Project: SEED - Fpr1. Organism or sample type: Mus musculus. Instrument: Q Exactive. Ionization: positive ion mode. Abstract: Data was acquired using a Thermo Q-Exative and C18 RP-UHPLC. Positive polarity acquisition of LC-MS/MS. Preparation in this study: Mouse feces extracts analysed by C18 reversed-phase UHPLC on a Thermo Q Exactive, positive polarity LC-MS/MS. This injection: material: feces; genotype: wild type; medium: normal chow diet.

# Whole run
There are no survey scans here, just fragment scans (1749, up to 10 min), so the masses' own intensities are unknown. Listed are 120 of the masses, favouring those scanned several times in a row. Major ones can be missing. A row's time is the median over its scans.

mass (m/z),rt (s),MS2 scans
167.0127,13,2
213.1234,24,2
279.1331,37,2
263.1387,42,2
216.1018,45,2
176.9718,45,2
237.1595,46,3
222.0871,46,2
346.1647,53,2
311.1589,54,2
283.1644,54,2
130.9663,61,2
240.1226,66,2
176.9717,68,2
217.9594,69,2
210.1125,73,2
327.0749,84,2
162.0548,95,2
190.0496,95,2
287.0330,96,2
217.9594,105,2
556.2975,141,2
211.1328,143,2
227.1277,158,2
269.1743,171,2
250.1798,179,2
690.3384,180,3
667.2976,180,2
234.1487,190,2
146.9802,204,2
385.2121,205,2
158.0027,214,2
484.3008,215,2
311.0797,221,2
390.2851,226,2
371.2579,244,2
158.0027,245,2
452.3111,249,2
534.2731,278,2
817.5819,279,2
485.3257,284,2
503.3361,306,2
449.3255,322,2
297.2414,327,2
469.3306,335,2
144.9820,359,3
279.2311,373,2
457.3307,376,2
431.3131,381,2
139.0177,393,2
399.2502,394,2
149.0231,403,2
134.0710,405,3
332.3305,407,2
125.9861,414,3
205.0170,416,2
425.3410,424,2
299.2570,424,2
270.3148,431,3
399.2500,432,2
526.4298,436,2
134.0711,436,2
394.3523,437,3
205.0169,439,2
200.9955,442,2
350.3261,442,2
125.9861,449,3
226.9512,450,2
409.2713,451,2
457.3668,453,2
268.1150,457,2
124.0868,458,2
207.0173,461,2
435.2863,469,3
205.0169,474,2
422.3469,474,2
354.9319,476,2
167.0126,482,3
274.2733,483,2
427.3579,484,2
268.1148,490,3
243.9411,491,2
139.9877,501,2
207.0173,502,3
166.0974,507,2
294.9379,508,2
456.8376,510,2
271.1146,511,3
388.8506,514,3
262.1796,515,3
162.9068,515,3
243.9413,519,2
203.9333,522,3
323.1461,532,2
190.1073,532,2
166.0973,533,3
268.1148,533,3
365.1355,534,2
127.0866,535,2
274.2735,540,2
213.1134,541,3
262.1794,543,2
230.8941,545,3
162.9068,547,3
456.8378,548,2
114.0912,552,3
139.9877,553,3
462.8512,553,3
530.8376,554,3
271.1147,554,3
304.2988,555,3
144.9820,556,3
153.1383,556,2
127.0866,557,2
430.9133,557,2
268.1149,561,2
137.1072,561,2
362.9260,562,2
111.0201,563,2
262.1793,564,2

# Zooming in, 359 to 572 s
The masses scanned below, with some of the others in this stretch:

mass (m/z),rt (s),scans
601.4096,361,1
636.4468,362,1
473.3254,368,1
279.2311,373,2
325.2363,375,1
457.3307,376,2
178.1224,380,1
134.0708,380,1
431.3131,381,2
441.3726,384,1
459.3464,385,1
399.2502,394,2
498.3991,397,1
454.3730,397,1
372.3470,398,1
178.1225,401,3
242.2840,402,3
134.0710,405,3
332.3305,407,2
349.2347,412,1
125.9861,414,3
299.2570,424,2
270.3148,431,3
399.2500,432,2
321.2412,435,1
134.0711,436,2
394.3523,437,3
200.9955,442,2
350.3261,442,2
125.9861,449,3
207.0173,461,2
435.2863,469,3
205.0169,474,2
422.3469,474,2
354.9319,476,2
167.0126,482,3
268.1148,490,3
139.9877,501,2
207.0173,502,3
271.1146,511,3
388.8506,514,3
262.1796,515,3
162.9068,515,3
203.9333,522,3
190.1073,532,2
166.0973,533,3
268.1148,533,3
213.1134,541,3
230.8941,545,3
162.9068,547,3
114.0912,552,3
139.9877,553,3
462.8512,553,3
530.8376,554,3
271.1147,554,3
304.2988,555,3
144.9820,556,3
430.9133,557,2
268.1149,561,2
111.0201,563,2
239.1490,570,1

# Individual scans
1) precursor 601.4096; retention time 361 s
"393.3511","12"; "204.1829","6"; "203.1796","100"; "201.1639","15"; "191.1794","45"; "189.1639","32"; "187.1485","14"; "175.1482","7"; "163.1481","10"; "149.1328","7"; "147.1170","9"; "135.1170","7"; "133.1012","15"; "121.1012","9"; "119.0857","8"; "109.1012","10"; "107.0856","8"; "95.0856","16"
Composition C36H57O7+; not identified further. Class: Prenol lipids.
Structure candidates, most likely first:
CC1(C)CCC2(C(=O)OC3OC(CO)C(O)C(O)C3O)CCC3(C)C(=CCC4C5(C)CCC(O)C(C)(C)C5CCC43C)C2C1 as [M+H-H2O]+ 26%
Vitalboside A, CC1(C)CCC2(C(=O)O)CCC3(C)C(=CCC4C5(C)CCC(OC6OC(CO)C(O)C(O)C6O)C(C)(C)C5CCC43C)C2C1 as [M+H-H2O]+ 3%
CC1(C)CCC2(C(=O)O)C(O)CC3(C)C(=CCC4C5(C)CCC(OC(=O)CC(C)(C)C(=O)O)C(C)(C)C5CCC43C)C2C1 as [M+H]+ 3%
something else 68%
Fragment ions:
95.0856: C7H11+
107.0856: C8H11+
109.1012: C8H13+
119.0857: C9H11+
121.1012: C9H13+
133.1012: C10H13+
135.1170: C10H15+
147.1170: C11H15+
149.1328: C11H17+
163.1481: C12H19+
175.1482: C13H19+
187.1485: C14H19+
189.1639: C14H21+
191.1794: C14H23+
201.1639: C15H21+
203.1796: C15H23+
393.3511: C29H45+

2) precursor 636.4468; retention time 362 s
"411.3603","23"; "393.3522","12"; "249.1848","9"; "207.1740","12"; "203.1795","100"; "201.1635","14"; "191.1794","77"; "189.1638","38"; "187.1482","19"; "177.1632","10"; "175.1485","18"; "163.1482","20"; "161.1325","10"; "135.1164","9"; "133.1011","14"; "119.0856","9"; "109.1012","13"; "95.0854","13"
C36H58O8, [M+NH4]+: CC1(C)CCC2(C(=O)OC3OC(CO)C(O)C(O)C3O)CCC3(C)C(=CCC4C5(C)CCC(O)C(C)(C)C5CCC43C)C2C1 or an isomer (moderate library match).
Fragment ions:
95.0854: C7H11+
109.1012: C8H13+
119.0856: C9H11+
133.1011: C10H13+
135.1164: C10H15+
161.1325: C12H17+
163.1482: C12H19+
175.1485: C13H19+
177.1632: C13H21+
189.1638: C14H21+
191.1794: C14H23+
201.1635: C15H21+
203.1795: C15H23+

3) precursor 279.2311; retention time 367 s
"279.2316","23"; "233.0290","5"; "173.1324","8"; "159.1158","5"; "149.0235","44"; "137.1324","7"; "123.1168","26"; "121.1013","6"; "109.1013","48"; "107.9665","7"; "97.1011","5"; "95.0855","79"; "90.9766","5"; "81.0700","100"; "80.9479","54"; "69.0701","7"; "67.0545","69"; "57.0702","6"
Composition C18H31O2+; not identified further. Class: Fatty Acyls.
Fragment ions:
57.0702: C4H9+
67.0545: C5H7+
69.0701: C5H9+
81.0700: C6H9+ loss of C12H22O2
95.0855: C7H11+ loss of C11H20O2
97.1011: C7H13+ loss of C11H18O2
109.1013: C8H13+ loss of C10H18O2
121.1013: C9H13+ loss of C9H18O2
123.1168: C9H15+ loss of C9H16O2
137.1324: C10H17+ loss of C8H14O2
279.2316: precursor

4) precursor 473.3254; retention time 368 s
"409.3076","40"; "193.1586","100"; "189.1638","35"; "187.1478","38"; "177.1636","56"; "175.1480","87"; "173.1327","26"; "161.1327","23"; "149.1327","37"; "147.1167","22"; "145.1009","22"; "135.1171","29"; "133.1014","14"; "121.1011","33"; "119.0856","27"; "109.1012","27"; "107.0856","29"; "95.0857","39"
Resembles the [M+H]+ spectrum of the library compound (C=C(C)C1CCC2(C(=O)O)CCC3(C)C(CCC4C5(C)CCC(=O)C(C)(C)C5C(O)CC43C)C12, m/z 471.3469); the precursor differs by +O -CH2. So [M+H]+ of C29H44O5. Treat the relationship as a lead only.
Fragment ions:
95.0857: C7H11+
107.0856: C8H11+
109.1012: C8H13+
119.0856: C9H11+
121.1011: C9H13+
133.1014: C10H13+
135.1171: C10H15+
145.1009: C11H13+
147.1167: C11H15+
149.1327: C11H17+
161.1327: C12H17+
173.1327: C13H17+
175.1480: C13H19+
177.1636: C13H21+
187.1478: C14H19+
189.1638: C14H21+
193.1586: C13H21O+

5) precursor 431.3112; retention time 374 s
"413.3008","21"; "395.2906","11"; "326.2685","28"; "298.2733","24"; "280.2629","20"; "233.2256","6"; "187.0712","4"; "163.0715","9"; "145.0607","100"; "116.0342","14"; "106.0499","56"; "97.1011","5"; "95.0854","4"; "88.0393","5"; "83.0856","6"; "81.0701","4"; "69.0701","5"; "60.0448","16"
Ion C22H43N2O6+, likely [M+H]+ of C22H42N2O6; structure open. Class: Carboxylic acids and derivatives.
Fragment ions:
60.0448: C2H6NO+
69.0701: C5H9+
83.0856: C6H11+
88.0393: C3H6NO2+
97.1011: C7H13+
106.0499: C3H8NO3+
116.0342: C4H6NO3+
145.0607: C5H9N2O3+
163.0715: C5H11N2O4+
187.0712: C7H11N2O4+
233.2256: C17H29+ loss of C5H14N2O6
280.2629: C18H34NO+ loss of C4H9NO5
298.2733: C18H36NO2+ loss of C4H7NO4
326.2685: C19H36NO3+ loss of C3H7NO3
395.2906: C22H39N2O4+ loss of 2 H2O
413.3008: C22H41N2O5+ loss of H2O

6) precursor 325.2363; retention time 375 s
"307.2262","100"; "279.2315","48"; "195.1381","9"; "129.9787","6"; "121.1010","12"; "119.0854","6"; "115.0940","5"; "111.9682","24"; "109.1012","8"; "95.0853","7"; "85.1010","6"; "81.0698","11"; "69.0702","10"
Ion C19H33O4+, likely [M+H]+ of C19H32O4; structure open.
Fragment ions:
69.0702: C5H9+
81.0698: C6H9+
85.1010: C6H13+
95.0853: C7H11+
109.1012: C8H13+
119.0854: C9H11+
121.1010: C9H13+
195.1381: C12H19O2+ loss of C7H14O2
279.2315: C18H31O2+ loss of CH2O2
307.2262: C19H31O3+ loss of H2O

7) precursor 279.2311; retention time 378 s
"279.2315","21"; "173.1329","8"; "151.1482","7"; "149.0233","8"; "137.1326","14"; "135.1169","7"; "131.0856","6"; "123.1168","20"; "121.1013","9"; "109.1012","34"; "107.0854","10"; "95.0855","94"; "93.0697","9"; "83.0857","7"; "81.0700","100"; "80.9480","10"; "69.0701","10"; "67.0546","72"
Composition C18H31O2+; not identified further. Class: Fatty Acyls.
Fragment ions:
67.0546: C5H7+
69.0701: C5H9+
81.0700: C6H9+ loss of C12H22O2
83.0857: C6H11+ loss of C12H20O2
93.0697: C7H9+ loss of C11H22O2
95.0855: C7H11+ loss of C11H20O2
107.0854: C8H11+ loss of C10H20O2
109.1012: C8H13+ loss of C10H18O2
121.1013: C9H13+ loss of C9H18O2
123.1168: C9H15+ loss of C9H16O2
131.0856: C10H11+
135.1169: C10H15+ loss of C8H16O2
137.1326: C10H17+ loss of C8H14O2
151.1482: C11H19+ loss of C7H12O2
279.2315: precursor

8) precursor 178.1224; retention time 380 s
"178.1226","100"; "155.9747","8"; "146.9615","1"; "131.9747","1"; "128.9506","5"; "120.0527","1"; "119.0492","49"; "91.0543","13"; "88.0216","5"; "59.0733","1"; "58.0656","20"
Composition C11H16NO+; not identified further.
Structure candidates for C11H16NO [M]+, most likely first:
(3-formylphenyl)methyl-trimethylazanium, C[N+](C)(C)Cc1cccc(C=O)c1 34%
(2-formylphenyl)methyl-trimethylazanium, C[N+](C)(C)Cc1ccccc1C=O 27%
trimethyl(phenacyl)azanium, C[N+](C)(C)CC(=O)c1ccccc1 16%
(4-formylphenyl)methyl-trimethylazanium, C[N+](C)(C)Cc1ccc(C=O)cc1 4%
something else 19%
Fragment ions:
58.0656: C3H8N+ loss of C8H8O
91.0543: C7H7+ loss of C4H9NO
119.0492: C8H7O+ loss of C3H9N
178.1226: precursor

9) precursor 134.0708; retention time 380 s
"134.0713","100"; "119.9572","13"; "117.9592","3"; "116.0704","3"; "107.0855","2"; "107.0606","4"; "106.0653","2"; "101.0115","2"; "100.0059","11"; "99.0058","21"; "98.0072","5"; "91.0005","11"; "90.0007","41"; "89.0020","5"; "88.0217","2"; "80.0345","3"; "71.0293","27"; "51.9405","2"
Best ion formula, uncertain: C7H8N3+. Possibly formed in the source.

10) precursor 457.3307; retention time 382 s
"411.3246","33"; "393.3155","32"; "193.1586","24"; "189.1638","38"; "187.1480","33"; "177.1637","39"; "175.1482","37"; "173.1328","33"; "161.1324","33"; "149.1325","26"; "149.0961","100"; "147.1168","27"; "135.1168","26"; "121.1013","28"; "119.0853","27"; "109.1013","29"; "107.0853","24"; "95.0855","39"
Level 3: related to the [M+H]+ ion of Betulonic acid, C=C(C)C1CCC2(C(=O)O)CCC3(C)C(CCC4C5(C)CCC(=O)C(C)(C)C5CCC43C)C12, with +O -CH2 (+1.9793 Da). So [M+H]+ of C29H44O4. The scaffold is a hypothesis.
Fragment ions:
95.0855: C7H11+
107.0853: C8H11+
109.1013: C8H13+
119.0853: C9H11+
121.1013: C9H13+
135.1168: C10H15+
147.1168: C11H15+
149.0961: C10H13O+
149.1325: C11H17+
161.1324: C12H17+
173.1328: C13H17+
175.1482: C13H19+
177.1637: C13H21+
187.1480: C14H19+
189.1638: C14H21+
193.1586: C13H21O+
393.3155: C28H41O+ loss of CH2O2 + H2O
411.3246: C28H43O2+ loss of CH2O2

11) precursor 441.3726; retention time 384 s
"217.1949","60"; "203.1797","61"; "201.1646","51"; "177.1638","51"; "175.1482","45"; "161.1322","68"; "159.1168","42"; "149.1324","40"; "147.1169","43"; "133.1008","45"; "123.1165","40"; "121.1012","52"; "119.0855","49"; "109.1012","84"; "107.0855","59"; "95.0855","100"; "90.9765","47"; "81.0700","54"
Composition C30H49O2+; not identified further. Class: Prenol lipids.
Fragment ions:
81.0700: C6H9+
95.0855: C7H11+
107.0855: C8H11+
109.1012: C8H13+
119.0855: C9H11+
121.1012: C9H13+
123.1165: C9H15+
133.1008: C10H13+
147.1169: C11H15+
149.1324: C11H17+
159.1168: C12H15+
161.1322: C12H17+
175.1482: C13H19+
177.1638: C13H21+
201.1646: C15H21+
203.1797: C15H23+
217.1949: C16H25+

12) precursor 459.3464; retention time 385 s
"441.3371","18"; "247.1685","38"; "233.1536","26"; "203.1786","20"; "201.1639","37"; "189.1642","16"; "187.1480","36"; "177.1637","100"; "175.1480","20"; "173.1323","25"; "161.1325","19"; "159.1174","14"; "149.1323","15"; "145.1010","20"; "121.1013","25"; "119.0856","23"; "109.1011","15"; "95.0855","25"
Ion C29H47O4+, likely [M+H]+ of C29H46O4; structure open. Class: Prenol lipids.
Fragment ions:
95.0855: C7H11+
109.1011: C8H13+
119.0856: C9H11+
121.1013: C9H13+
145.1010: C11H13+
149.1323: C11H17+
159.1174: C12H15+
161.1325: C12H17+
173.1323: C13H17+
175.1480: C13H19+
177.1637: C13H21+
187.1480: C14H19+
189.1642: C14H21+
201.1639: C15H21+
203.1786: C15H23+
233.1536: C15H21O2+
247.1685: C16H23O2+
441.3371: C29H45O3+ loss of H2O

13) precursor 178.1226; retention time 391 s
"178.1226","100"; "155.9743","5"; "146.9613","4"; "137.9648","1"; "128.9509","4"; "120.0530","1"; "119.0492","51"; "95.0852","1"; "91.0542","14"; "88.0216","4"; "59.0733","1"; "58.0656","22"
Composition C11H16NO+; not identified further.
Structure candidates for C11H16NO [M]+, most likely first:
(3-formylphenyl)methyl-trimethylazanium, C[N+](C)(C)Cc1cccc(C=O)c1 34%
(2-formylphenyl)methyl-trimethylazanium, C[N+](C)(C)Cc1ccccc1C=O 27%
trimethyl(phenacyl)azanium, C[N+](C)(C)CC(=O)c1ccccc1 16%
(4-formylphenyl)methyl-trimethylazanium, C[N+](C)(C)Cc1ccc(C=O)cc1 4%
something else 19%
Fragment ions:
58.0656: C3H8N+ loss of C8H8O
91.0542: C7H7+ loss of C4H9NO
119.0492: C8H7O+ loss of C3H9N
178.1226: precursor

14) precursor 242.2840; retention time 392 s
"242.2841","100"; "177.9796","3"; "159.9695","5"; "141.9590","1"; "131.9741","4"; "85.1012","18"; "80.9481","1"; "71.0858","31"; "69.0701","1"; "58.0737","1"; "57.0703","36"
Composition C16H36N+; not identified further. Class: Organonitrogen compounds.
Fragment ions:
57.0703: C4H9+ loss of C12H27N
71.0858: C5H11+ loss of C11H25N
85.1012: C6H13+ loss of C10H23N
242.2841: precursor

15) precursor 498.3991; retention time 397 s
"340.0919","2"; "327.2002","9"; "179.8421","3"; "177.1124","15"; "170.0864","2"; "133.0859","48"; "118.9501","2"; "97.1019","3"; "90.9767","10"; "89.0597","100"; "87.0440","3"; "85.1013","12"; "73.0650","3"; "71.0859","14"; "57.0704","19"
[M+NH4]+ of C25H52O8; a weak lead is CCCCCCCCCCCOCCOCCOCCOCCOCCOCCOCCO or something close to it. Class: Organooxygen compounds.
Fragment ions:
57.0704: C4H9+
71.0859: C5H11+
85.1013: C6H13+
89.0597: C4H9O2+
133.0859: C6H13O3+
177.1124: C8H17O4+
327.2002: C14H31O8+ loss of C11H25N

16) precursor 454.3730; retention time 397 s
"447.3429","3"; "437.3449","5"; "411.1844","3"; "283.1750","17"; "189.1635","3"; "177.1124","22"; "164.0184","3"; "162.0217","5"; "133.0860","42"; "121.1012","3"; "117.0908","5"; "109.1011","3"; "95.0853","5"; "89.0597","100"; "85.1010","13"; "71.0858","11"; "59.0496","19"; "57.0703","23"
[M+NH4]+ of C23H48O7; a weak lead is CCCCCCCCCCCOCCOCCOCCOCCOCCOCCO or something close to it. Class: Organooxygen compounds.
Fragment ions:
57.0703: C4H9+
59.0496: C3H7O+
71.0858: C5H11+
85.1010: C6H13+
89.0597: C4H9O2+
95.0853: C7H11+
117.0908: C6H13O2+
133.0860: C6H13O3+
177.1124: C8H17O4+
283.1750: C12H27O7+ loss of C11H25N

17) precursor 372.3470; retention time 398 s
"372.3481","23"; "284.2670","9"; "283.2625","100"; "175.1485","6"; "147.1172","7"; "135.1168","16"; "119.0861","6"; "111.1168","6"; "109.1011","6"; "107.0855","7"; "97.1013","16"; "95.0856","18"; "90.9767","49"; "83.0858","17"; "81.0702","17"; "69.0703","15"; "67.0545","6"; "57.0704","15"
Composition C22H46NO3+; not identified further. A better scan would help confirm this.
Structure candidates for C22H42O3 [M+NH4]+, most likely first:
6-heptadecyl-4-hydroxyoxan-2-one, CCCCCCCCCCCCCCCCCC1CC(O)CC(=O)O1 9%
something else 91%
Fragment ions:
57.0704: C4H9+
67.0545: C5H7+
69.0703: C5H9+
81.0702: C6H9+
83.0858: C6H11+
95.0856: C7H11+
97.1013: C7H13+
107.0855: C8H11+
109.1011: C8H13+
111.1168: C8H15+
119.0861: C9H11+
135.1168: C10H15+
147.1172: C11H15+
175.1485: C13H19+
283.2625: C18H35O2+ loss of C4H11NO
372.3481: precursor

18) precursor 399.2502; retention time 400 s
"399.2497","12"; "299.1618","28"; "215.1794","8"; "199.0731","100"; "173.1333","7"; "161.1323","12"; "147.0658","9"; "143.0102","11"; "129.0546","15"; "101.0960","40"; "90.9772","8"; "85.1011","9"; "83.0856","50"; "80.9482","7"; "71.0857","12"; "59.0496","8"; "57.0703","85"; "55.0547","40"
Tri(butoxyethyl)phosphate, CCCCOCCOP(=O)(OCCOCCCC)OCCOCCCC; C18H39O7P, [M+H]+. No standard was run. Class: Organic phosphoric acids and derivatives.
Structure candidates for C18H39O7P [M+H]+, most likely first:
Tri(butoxyethyl)phosphate, CCCCOCCOP(=O)(OCCOCCCC)OCCOCCCC 94%
something else 6%
Fragment ions:
55.0547: C4H7+
57.0703: C4H9+ (piece *CCCC)
59.0496: C3H7O+
71.0857: C5H11+
83.0856: C6H11+
85.1011: C6H13+
101.0960: C6H13O+ (piece *CCOCCCC)
129.0546: C6H9O3+
143.0102: C2H8O5P+
147.0658: C6H11O4+
161.1323: C12H17+
173.1333: C13H17+
199.0731: C6H16O5P+
215.1794: C16H23+
299.1618: C12H28O6P+ (piece *OP(=O)(OCCOCCCC)OCCOCCCC)
399.2497: precursor

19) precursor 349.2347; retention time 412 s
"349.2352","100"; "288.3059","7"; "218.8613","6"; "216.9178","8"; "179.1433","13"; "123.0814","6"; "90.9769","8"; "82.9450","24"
Best ion formula, uncertain: C19H34NaO4+. A better scan would help confirm this.

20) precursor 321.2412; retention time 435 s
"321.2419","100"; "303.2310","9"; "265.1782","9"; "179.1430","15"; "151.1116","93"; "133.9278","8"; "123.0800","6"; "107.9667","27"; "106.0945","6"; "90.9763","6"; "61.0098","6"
Ion C20H33O3+, likely [M+H]+ of C20H32O3; structure open.
Structure candidates for C20H32O3 [M+H]+, most likely first:
11-(3,4-dimethyl-5-propylfuran-2-yl)undec-10-enoic acid, CCCc1oc(C=CCCCCCCCCC(=O)O)c(C)c1C 35%
something else 65%
Fragment ions:
123.0800: C8H11O+ loss of C12H22O2
151.1116: C10H15O+ loss of C10H18O2
179.1430: C12H19O+ loss of C8H14O2
303.2310: C20H31O2+ loss of H2O
321.2419: precursor

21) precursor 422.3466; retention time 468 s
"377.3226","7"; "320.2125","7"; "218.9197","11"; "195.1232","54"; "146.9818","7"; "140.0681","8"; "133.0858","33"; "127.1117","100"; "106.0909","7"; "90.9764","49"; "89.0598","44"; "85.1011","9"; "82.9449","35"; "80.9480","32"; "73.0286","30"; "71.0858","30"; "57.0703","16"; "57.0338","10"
Best ion formula, uncertain: C22H48NO6+.
Fragment ions:
57.0338: C3H5O+
57.0703: C4H9+
71.0858: C5H11+
73.0286: C3H5O2+
85.1011: C6H13+
127.1117: C8H15O+
195.1232: C8H19O5+

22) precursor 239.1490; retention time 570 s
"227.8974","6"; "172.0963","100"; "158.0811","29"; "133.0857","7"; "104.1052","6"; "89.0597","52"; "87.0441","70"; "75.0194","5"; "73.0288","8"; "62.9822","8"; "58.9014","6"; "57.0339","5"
Ion C10H23O6+, likely [M+H]+ of C10H22O6; structure open. Much of the strong signal is not assigned to this ion.

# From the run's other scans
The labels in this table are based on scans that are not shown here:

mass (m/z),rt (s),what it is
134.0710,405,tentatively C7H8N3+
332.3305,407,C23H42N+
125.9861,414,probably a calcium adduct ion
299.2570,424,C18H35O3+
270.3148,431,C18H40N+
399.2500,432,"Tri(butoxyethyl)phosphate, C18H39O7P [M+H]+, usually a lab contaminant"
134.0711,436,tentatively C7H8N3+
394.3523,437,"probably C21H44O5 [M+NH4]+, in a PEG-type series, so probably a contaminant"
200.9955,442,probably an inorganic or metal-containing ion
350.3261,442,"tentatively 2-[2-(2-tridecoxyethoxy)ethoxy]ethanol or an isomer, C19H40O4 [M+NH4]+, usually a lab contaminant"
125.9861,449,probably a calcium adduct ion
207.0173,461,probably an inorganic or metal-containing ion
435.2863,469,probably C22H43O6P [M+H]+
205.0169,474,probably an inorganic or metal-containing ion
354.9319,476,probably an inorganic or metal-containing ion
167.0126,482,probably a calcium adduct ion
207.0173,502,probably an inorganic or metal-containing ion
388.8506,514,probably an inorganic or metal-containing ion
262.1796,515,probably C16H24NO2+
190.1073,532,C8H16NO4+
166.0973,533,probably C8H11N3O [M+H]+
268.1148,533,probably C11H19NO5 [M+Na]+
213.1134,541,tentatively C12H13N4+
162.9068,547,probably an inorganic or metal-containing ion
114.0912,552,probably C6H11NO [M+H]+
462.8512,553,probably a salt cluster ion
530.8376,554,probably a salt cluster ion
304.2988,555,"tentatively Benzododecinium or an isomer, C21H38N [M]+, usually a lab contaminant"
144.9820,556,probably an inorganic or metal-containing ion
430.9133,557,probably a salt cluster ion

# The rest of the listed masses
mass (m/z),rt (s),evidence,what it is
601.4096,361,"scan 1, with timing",probably [M+H-H2O]+ of the molecule that gives 636.4468 (C36H58O8)
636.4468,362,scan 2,"tentatively CC1(C)CCC2(C(=O)OC3OC(CO)C(O)C(O)C3O)CCC3(C)C(=CCC4C5(C)CCC(O)C(C)(C)C5CCC43C)C2C1 or an isomer, C36H58O8 [M+NH4]+"
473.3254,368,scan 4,probably C29H44O5 [M+H]+
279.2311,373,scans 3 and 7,C18H31O2+
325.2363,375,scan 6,probably C19H32O4 [M+H]+
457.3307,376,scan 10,probably C29H44O4 [M+H]+
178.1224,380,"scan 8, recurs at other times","C11H16NO+ (perhaps background, or a peak's tail)"
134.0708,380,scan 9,tentatively C7H8N3+
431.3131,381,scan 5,probably C22H42N2O6 [M+H]+
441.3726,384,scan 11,C30H49O2+
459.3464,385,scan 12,probably C29H46O4 [M+H]+
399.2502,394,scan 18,"Tri(butoxyethyl)phosphate, C18H39O7P [M+H]+, usually a lab contaminant"
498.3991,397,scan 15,"tentatively CCCCCCCCCCCOCCOCCOCCOCCOCCOCCOCCO or an isomer, C25H52O8 [M+NH4]+, usually a lab contaminant"
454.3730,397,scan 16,"tentatively CCCCCCCCCCCOCCOCCOCCOCCOCCOCCO or an isomer, C23H48O7 [M+NH4]+, usually a lab contaminant"
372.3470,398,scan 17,probably C22H46NO3+
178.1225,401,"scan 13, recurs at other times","C11H16NO+ (perhaps background, or a peak's tail)"
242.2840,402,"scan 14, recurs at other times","C16H36N+ (perhaps background, or a peak's tail)"
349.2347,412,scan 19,tentatively C19H34NaO4+
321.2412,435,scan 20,probably C20H32O3 [M+H]+
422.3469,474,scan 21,tentatively C22H48NO6+
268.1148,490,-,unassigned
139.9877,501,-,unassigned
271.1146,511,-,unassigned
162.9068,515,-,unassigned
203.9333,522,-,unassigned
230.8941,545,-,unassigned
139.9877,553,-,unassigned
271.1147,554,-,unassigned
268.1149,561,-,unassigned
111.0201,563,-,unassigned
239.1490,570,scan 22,probably C10H22O6 [M+H]+ (the spectrum may be mixed)

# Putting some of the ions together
- At 362 s, 2 masses probably come from one molecule, tentatively CC1(C)CCC2(C(=O)OC3OC(CO)C(O)C(O)C3O)CCC3(C)C(=CCC4C5(C)CCC(O)C(C)(C)C5CCC43C)C2C1 or an isomer (C36H58O8): 636.4468 [M+NH4]+ and 601.4096 [M+H-H2O]+.